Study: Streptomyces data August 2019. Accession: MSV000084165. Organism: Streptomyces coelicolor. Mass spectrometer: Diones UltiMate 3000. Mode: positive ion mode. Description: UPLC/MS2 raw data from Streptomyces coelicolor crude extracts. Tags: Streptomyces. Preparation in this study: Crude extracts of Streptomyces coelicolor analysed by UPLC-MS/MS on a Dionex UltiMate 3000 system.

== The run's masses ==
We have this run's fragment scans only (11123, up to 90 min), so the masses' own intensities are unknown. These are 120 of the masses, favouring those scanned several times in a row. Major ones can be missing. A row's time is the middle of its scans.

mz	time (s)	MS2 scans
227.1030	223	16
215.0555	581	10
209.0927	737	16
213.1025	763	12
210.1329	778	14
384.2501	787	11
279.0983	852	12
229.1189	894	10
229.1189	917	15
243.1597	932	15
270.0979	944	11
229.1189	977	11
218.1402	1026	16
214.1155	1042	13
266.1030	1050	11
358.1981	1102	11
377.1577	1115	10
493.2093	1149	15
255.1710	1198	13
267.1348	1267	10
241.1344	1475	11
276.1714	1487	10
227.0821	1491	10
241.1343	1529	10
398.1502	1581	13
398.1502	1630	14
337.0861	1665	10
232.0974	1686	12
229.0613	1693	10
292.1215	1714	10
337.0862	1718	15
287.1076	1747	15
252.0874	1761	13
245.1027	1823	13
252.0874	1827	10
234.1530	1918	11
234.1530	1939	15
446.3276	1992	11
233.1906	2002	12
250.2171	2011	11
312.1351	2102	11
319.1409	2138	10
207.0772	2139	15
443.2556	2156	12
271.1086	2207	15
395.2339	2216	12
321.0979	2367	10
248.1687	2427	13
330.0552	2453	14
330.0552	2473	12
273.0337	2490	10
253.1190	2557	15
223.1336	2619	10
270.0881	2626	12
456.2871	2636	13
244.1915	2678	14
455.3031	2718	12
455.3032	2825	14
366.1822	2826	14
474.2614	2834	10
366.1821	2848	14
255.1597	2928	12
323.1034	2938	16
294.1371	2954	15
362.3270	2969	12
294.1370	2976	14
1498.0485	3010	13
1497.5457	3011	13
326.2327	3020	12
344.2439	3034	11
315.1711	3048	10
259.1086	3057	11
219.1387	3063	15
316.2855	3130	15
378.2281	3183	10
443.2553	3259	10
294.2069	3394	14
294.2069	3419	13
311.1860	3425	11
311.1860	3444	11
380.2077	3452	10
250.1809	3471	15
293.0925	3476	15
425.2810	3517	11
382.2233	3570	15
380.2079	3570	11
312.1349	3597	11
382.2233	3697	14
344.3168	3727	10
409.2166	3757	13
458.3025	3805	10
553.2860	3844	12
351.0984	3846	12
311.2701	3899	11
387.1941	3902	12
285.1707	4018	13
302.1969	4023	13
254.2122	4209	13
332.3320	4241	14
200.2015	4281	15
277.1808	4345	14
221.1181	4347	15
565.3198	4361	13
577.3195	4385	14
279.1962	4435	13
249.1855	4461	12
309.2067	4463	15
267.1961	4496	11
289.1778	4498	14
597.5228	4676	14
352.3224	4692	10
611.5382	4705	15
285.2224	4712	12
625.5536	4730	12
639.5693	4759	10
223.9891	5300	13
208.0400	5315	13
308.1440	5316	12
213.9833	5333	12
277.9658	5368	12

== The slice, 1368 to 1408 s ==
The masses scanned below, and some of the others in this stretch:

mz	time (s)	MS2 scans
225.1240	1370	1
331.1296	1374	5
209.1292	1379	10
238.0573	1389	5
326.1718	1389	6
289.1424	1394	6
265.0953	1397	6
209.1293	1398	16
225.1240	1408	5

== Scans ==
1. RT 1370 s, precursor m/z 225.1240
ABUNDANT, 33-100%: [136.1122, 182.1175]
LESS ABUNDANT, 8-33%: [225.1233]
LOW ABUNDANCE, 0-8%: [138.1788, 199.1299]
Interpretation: C11H17N2O3+; most likely C11H16N2O3 as [M+H]+. No structure assigned. Confidence 0.98.
Candidates for C11H16N2O3 [M+H]+, with the chance of each:
- Butalbital, C=CCC1(CC(C)C)C(=O)NC(=O)NC1=O, p=0.36
- O=C1NC(C(=O)O)=CC(C2CCCCC2)N1, p=0.05
- not listed, p=0.59
Peak assignments:
- 136.1122: C9H14N+ loss of C2H3NO3
- 182.1175: C10H16NO2+ loss of HNCO
- 225.1233: C11H17N2O3+ (precursor)

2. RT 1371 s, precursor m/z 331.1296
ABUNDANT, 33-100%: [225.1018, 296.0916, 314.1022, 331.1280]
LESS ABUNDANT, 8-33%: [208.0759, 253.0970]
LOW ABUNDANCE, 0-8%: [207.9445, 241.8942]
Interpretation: Best ion formula, uncertain: C17H19N2O5+. Confidence 0.58.
Peak assignments:
- 208.0759: C14H10NO+
- 225.1018: C14H13N2O+
- 253.0970: C15H13N2O2+ loss of C2H6O3
- 296.0916: C17H14NO4+ loss of H2O + NH3
- 314.1022: C17H16NO5+ loss of NH3
- 331.1280: C17H19N2O5+ (precursor)

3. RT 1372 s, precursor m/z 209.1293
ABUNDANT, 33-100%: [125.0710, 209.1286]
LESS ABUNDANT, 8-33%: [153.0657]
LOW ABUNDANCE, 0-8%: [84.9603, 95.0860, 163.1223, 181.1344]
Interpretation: The ion is C11H17N2O2+. Confidence 0.97.
Peak assignments:
- 95.0860: C7H11+
- 125.0710: C6H9N2O+ loss of C5H8O
- 153.0657: C7H9N2O2+ loss of C4H8
- 163.1223: C10H15N2+ loss of CH2O2
- 181.1344: C10H17N2O+ loss of CO
- 209.1286: C11H17N2O2+ (precursor)

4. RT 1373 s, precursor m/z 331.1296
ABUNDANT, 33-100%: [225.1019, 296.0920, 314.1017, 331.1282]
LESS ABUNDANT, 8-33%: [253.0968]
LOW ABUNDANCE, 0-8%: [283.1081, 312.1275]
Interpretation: Best ion formula, uncertain: C17H19N2O5+. Confidence 0.58.
Peak assignments:
- 225.1019: C14H13N2O+
- 253.0968: C15H13N2O2+ loss of C2H6O3
- 283.1081: C16H15N2O3+ loss of CH4O2
- 296.0920: C17H14NO4+ loss of H2O + NH3
- 314.1017: C17H16NO5+ loss of NH3
- 331.1282: C17H19N2O5+ (precursor)

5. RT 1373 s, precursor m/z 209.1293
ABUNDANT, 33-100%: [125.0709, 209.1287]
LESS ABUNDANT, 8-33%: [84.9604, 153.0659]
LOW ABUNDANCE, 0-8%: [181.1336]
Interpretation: The ion is C11H17N2O2+. Confidence 0.97.
Peak assignments:
- 125.0709: C6H9N2O+ loss of C5H8O
- 153.0659: C7H9N2O2+ loss of C4H8
- 181.1336: C10H17N2O+ loss of CO
- 209.1287: C11H17N2O2+ (precursor)

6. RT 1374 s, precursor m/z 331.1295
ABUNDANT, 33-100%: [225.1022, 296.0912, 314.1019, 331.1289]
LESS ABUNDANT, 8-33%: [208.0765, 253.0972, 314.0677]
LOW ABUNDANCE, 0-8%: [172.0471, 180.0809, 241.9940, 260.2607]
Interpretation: Best ion formula, uncertain: C17H19N2O5+. Confidence 0.58.
Peak assignments:
- 180.0809: C13H10N+
- 208.0765: C14H10NO+
- 225.1022: C14H13N2O+
- 253.0972: C15H13N2O2+ loss of C2H6O3
- 296.0912: C17H14NO4+ loss of H2O + NH3
- 314.1019: C17H16NO5+ loss of NH3
- 331.1289: C17H19N2O5+ (precursor)

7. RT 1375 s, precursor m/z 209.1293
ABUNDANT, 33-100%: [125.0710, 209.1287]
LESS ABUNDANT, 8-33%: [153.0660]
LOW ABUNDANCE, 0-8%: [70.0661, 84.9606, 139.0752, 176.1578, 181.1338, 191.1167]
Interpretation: The ion is C11H17N2O2+. Confidence 0.97.
Peak assignments:
- 70.0661: C4H8N+
- 125.0710: C6H9N2O+ loss of C5H8O
- 139.0752: C8H11O2+ loss of C3H6N2
- 153.0660: C7H9N2O2+ loss of C4H8
- 181.1338: C10H17N2O+ loss of CO
- 209.1287: C11H17N2O2+ (precursor)

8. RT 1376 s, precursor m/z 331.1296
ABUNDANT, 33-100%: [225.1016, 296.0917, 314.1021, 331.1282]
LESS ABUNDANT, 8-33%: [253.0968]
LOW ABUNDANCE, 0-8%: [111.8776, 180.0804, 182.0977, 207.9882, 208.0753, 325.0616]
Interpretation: Best ion formula, uncertain: C17H19N2O5+. Confidence 0.58.
Peak assignments:
- 180.0804: C13H10N+
- 208.0753: C14H10NO+
- 225.1016: C14H13N2O+
- 253.0968: C15H13N2O2+ loss of C2H6O3
- 296.0917: C17H14NO4+ loss of H2O + NH3
- 314.1021: C17H16NO5+ loss of NH3
- 331.1282: C17H19N2O5+ (precursor)

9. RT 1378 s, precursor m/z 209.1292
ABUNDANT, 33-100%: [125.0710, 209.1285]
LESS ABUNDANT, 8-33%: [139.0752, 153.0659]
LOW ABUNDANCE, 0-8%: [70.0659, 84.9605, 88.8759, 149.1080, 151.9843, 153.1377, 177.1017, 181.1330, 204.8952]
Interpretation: The ion is C11H17N2O2+. Confidence 0.97.
Peak assignments:
- 70.0659: C4H8N+
- 125.0710: C6H9N2O+ loss of C5H8O
- 139.0752: C8H11O2+ loss of C3H6N2
- 149.1080: C9H13N2+ loss of C2H4O2
- 153.0659: C7H9N2O2+ loss of C4H8
- 177.1017: C10H13N2O+ loss of CH4O
- 181.1330: C10H17N2O+ loss of CO
- 209.1285: C11H17N2O2+ (precursor)

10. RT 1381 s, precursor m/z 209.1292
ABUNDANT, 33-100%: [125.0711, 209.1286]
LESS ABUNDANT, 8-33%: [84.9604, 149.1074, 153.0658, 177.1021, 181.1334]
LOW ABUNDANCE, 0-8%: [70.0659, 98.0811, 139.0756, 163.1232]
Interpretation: Best ion formula, uncertain: C11H17N2O2+. Confidence 0.86.
Peak assignments:
- 70.0659: C4H8N+
- 125.0711: C6H9N2O+ loss of C5H8O
- 139.0756: C8H11O2+ loss of C3H6N2
- 149.1074: C9H13N2+ loss of C2H4O2
- 153.0658: C7H9N2O2+ loss of C4H8
- 163.1232: C10H15N2+ loss of CH2O2
- 177.1021: C10H13N2O+ loss of CH4O
- 181.1334: C10H17N2O+ loss of CO
- 209.1286: C11H17N2O2+ (precursor)

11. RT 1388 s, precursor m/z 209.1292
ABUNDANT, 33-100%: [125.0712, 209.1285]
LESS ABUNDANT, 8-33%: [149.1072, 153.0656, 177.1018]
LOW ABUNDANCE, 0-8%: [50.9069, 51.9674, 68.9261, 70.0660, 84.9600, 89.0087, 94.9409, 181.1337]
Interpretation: Best ion formula, uncertain: C11H17N2O2+. Confidence 0.86.
Peak assignments:
- 70.0660: C4H8N+
- 125.0712: C6H9N2O+ loss of C5H8O
- 149.1072: C9H13N2+ loss of C2H4O2
- 153.0656: C7H9N2O2+ loss of C4H8
- 177.1018: C10H13N2O+ loss of CH4O
- 181.1337: C10H17N2O+ loss of CO
- 209.1285: C11H17N2O2+ (precursor)

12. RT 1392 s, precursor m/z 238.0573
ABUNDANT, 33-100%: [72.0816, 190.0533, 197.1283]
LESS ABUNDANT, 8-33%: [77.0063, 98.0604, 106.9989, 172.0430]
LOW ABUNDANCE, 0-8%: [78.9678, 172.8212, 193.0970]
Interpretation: Neutral losses: CH4S to 190.0533. Small ions: 98.0604 C5H8NO+. No confident formula. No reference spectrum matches.

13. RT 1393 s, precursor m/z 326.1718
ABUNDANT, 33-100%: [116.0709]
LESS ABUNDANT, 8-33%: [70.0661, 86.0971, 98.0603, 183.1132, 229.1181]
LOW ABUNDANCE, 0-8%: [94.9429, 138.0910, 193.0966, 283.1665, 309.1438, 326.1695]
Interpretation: C15H24N3O5+; most likely C15H23N3O5 as [M+H]+. No structure assigned. Confidence 0.81.
Peak assignments:
- 70.0661: C4H8N+
- 86.0971: C5H12N+
- 98.0603: C5H8NO+
- 116.0709: C5H10NO2+
- 138.0910: C8H12NO+
- 183.1132: C9H15N2O2+
- 193.0966: C10H13N2O2+
- 229.1181: C10H17N2O4+ loss of C5H7NO
- 283.1665: C14H23N2O4+ loss of HNCO
- 326.1695: C15H24N3O5+ (precursor)

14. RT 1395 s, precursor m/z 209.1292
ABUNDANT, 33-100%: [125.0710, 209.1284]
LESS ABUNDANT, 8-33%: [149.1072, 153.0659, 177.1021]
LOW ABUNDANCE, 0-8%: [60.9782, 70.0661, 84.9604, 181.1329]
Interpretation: Best ion formula, uncertain: C11H17N2O2+. Confidence 0.86.
Peak assignments:
- 70.0661: C4H8N+
- 125.0710: C6H9N2O+ loss of C5H8O
- 149.1072: C9H13N2+ loss of C2H4O2
- 153.0659: C7H9N2O2+ loss of C4H8
- 177.1021: C10H13N2O+ loss of CH4O
- 181.1329: C10H17N2O+ loss of CO
- 209.1284: C11H17N2O2+ (precursor)

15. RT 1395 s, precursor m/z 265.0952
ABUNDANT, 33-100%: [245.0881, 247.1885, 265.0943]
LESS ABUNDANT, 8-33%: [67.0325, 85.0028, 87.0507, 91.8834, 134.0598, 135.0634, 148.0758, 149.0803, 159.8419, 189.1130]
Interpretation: Neutral losses: HF to 245.0881. Small ions: 134.0598 C8H8NO+. No confident formula. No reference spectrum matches.

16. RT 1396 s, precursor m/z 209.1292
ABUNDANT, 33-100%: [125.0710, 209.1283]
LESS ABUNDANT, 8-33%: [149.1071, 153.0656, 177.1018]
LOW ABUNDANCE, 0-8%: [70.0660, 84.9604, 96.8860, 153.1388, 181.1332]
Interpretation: Best ion formula, uncertain: C11H17N2O2+. Confidence 0.86.
Peak assignments:
- 70.0660: C4H8N+
- 125.0710: C6H9N2O+ loss of C5H8O
- 149.1071: C9H13N2+ loss of C2H4O2
- 153.0656: C7H9N2O2+ loss of C4H8
- 153.1388: C9H17N2+ loss of C2O2
- 177.1018: C10H13N2O+ loss of CH4O
- 181.1332: C10H17N2O+ loss of CO
- 209.1283: C11H17N2O2+ (precursor)

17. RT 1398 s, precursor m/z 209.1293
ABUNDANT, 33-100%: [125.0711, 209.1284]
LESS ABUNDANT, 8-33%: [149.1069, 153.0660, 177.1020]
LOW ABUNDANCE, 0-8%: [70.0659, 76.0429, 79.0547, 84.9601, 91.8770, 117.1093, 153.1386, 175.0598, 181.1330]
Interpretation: Best ion formula, uncertain: C11H17N2O2+. Confidence 0.86.
Peak assignments:
- 70.0659: C4H8N+
- 79.0547: C6H7+
- 125.0711: C6H9N2O+ loss of C5H8O
- 149.1069: C9H13N2+ loss of C2H4O2
- 153.0660: C7H9N2O2+ loss of C4H8
- 153.1386: C9H17N2+ loss of C2O2
- 177.1020: C10H13N2O+ loss of CH4O
- 181.1330: C10H17N2O+ loss of CO
- 209.1284: C11H17N2O2+ (precursor)

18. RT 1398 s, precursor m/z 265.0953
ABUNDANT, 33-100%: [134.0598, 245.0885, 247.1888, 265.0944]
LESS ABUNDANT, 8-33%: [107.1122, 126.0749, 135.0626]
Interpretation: Neutral losses: HF to 245.0885. Small ions: 134.0598 C8H8NO+. No confident formula. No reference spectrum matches.

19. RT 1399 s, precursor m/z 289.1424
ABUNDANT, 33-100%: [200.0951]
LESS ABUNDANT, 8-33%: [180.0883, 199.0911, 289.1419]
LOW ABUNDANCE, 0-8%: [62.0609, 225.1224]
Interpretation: No confident formula. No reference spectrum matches.

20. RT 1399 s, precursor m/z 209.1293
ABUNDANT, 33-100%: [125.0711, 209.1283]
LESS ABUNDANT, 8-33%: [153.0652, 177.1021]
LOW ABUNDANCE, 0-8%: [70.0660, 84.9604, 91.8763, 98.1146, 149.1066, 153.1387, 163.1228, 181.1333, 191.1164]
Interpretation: Best ion formula, uncertain: C11H17N2O2+. Confidence 0.86.
Peak assignments:
- 70.0660: C4H8N+
- 125.0711: C6H9N2O+ loss of C5H8O
- 149.1066: C9H13N2+ loss of C2H4O2
- 153.0652: C7H9N2O2+ loss of C4H8
- 153.1387: C9H17N2+ loss of C2O2
- 163.1228: C10H15N2+ loss of CH2O2
- 177.1021: C10H13N2O+ loss of CH4O
- 181.1333: C10H17N2O+ loss of CO
- 209.1283: C11H17N2O2+ (precursor)

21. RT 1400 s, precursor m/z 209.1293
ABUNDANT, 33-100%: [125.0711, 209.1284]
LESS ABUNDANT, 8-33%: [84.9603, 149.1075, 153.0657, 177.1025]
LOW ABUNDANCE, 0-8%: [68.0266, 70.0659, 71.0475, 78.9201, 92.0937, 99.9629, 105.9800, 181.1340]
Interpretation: Best ion formula, uncertain: C11H17N2O2+. Confidence 0.86.
Peak assignments:
- 70.0659: C4H8N+
- 125.0711: C6H9N2O+ loss of C5H8O
- 149.1075: C9H13N2+ loss of C2H4O2
- 153.0657: C7H9N2O2+ loss of C4H8
- 177.1025: C10H13N2O+ loss of CH4O
- 181.1340: C10H17N2O+ loss of CO
- 209.1284: C11H17N2O2+ (precursor)

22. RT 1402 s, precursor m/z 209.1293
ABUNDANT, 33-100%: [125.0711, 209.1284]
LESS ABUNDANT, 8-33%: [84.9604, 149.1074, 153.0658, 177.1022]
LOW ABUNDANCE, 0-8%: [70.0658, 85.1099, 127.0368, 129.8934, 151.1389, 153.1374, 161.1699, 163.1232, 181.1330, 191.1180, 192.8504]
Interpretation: Best ion formula, uncertain: C11H17N2O2+. Confidence 0.86.
Peak assignments:
- 70.0658: C4H8N+
- 125.0711: C6H9N2O+ loss of C5H8O
- 149.1074: C9H13N2+ loss of C2H4O2
- 153.0658: C7H9N2O2+ loss of C4H8
- 163.1232: C10H15N2+ loss of CH2O2
- 177.1022: C10H13N2O+ loss of CH4O
- 181.1330: C10H17N2O+ loss of CO
- 191.1180: C11H15N2O+ loss of H2O
- 209.1284: C11H17N2O2+ (precursor)

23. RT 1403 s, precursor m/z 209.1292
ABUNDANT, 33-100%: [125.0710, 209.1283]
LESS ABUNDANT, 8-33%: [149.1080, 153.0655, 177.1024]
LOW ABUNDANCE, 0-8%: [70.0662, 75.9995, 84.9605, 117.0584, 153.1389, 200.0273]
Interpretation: Best ion formula, uncertain: C11H17N2O2+. Confidence 0.86.
Peak assignments:
- 125.0710: C6H9N2O+ loss of C5H8O
- 149.1080: C9H13N2+ loss of C2H4O2
- 153.0655: C7H9N2O2+ loss of C4H8
- 153.1389: C9H17N2+ loss of C2O2
- 177.1024: C10H13N2O+ loss of CH4O
- 209.1283: C11H17N2O2+ (precursor)

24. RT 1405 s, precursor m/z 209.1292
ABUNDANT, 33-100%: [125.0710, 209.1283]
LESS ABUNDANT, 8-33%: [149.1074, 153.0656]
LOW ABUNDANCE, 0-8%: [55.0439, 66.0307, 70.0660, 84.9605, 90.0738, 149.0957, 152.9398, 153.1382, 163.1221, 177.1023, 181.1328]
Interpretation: Best ion formula, uncertain: C11H17N2O2+. Confidence 0.86.
Peak assignments:
- 70.0660: C4H8N+
- 125.0710: C6H9N2O+ loss of C5H8O
- 149.0957: C10H13O+ loss of CH4N2O
- 149.1074: C9H13N2+ loss of C2H4O2
- 153.0656: C7H9N2O2+ loss of C4H8
- 153.1382: C9H17N2+ loss of C2O2
- 177.1023: C10H13N2O+ loss of CH4O
- 181.1328: C10H17N2O+ loss of CO
- 209.1283: C11H17N2O2+ (precursor)

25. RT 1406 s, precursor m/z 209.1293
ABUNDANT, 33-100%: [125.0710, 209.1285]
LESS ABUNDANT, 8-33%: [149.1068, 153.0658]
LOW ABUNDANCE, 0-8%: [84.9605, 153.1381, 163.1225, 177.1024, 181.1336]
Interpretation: Best ion formula, uncertain: C11H17N2O2+. Confidence 0.86.
Peak assignments:
- 125.0710: C6H9N2O+ loss of C5H8O
- 149.1068: C9H13N2+ loss of C2H4O2
- 153.0658: C7H9N2O2+ loss of C4H8
- 153.1381: C9H17N2+ loss of C2O2
- 163.1225: C10H15N2+ loss of CH2O2
- 177.1024: C10H13N2O+ loss of CH4O
- 181.1336: C10H17N2O+ loss of CO
- 209.1285: C11H17N2O2+ (precursor)

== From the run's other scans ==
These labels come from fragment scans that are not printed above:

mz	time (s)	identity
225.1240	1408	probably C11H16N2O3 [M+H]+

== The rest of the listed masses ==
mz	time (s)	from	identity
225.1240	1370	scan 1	probably C11H16N2O3 [M+H]+
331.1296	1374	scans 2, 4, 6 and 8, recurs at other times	tentatively C17H19N2O5+ (perhaps background, or a peak's tail)
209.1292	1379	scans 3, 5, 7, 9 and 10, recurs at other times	C11H17N2O2+ (perhaps background, or a peak's tail)
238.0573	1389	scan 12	unknown
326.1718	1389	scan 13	probably C15H23N3O5 [M+H]+
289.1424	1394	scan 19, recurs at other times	unknown (perhaps background, or a peak's tail)
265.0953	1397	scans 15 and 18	unknown
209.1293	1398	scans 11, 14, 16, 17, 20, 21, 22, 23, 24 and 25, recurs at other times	tentatively C11H17N2O2+ (perhaps background, or a peak's tail)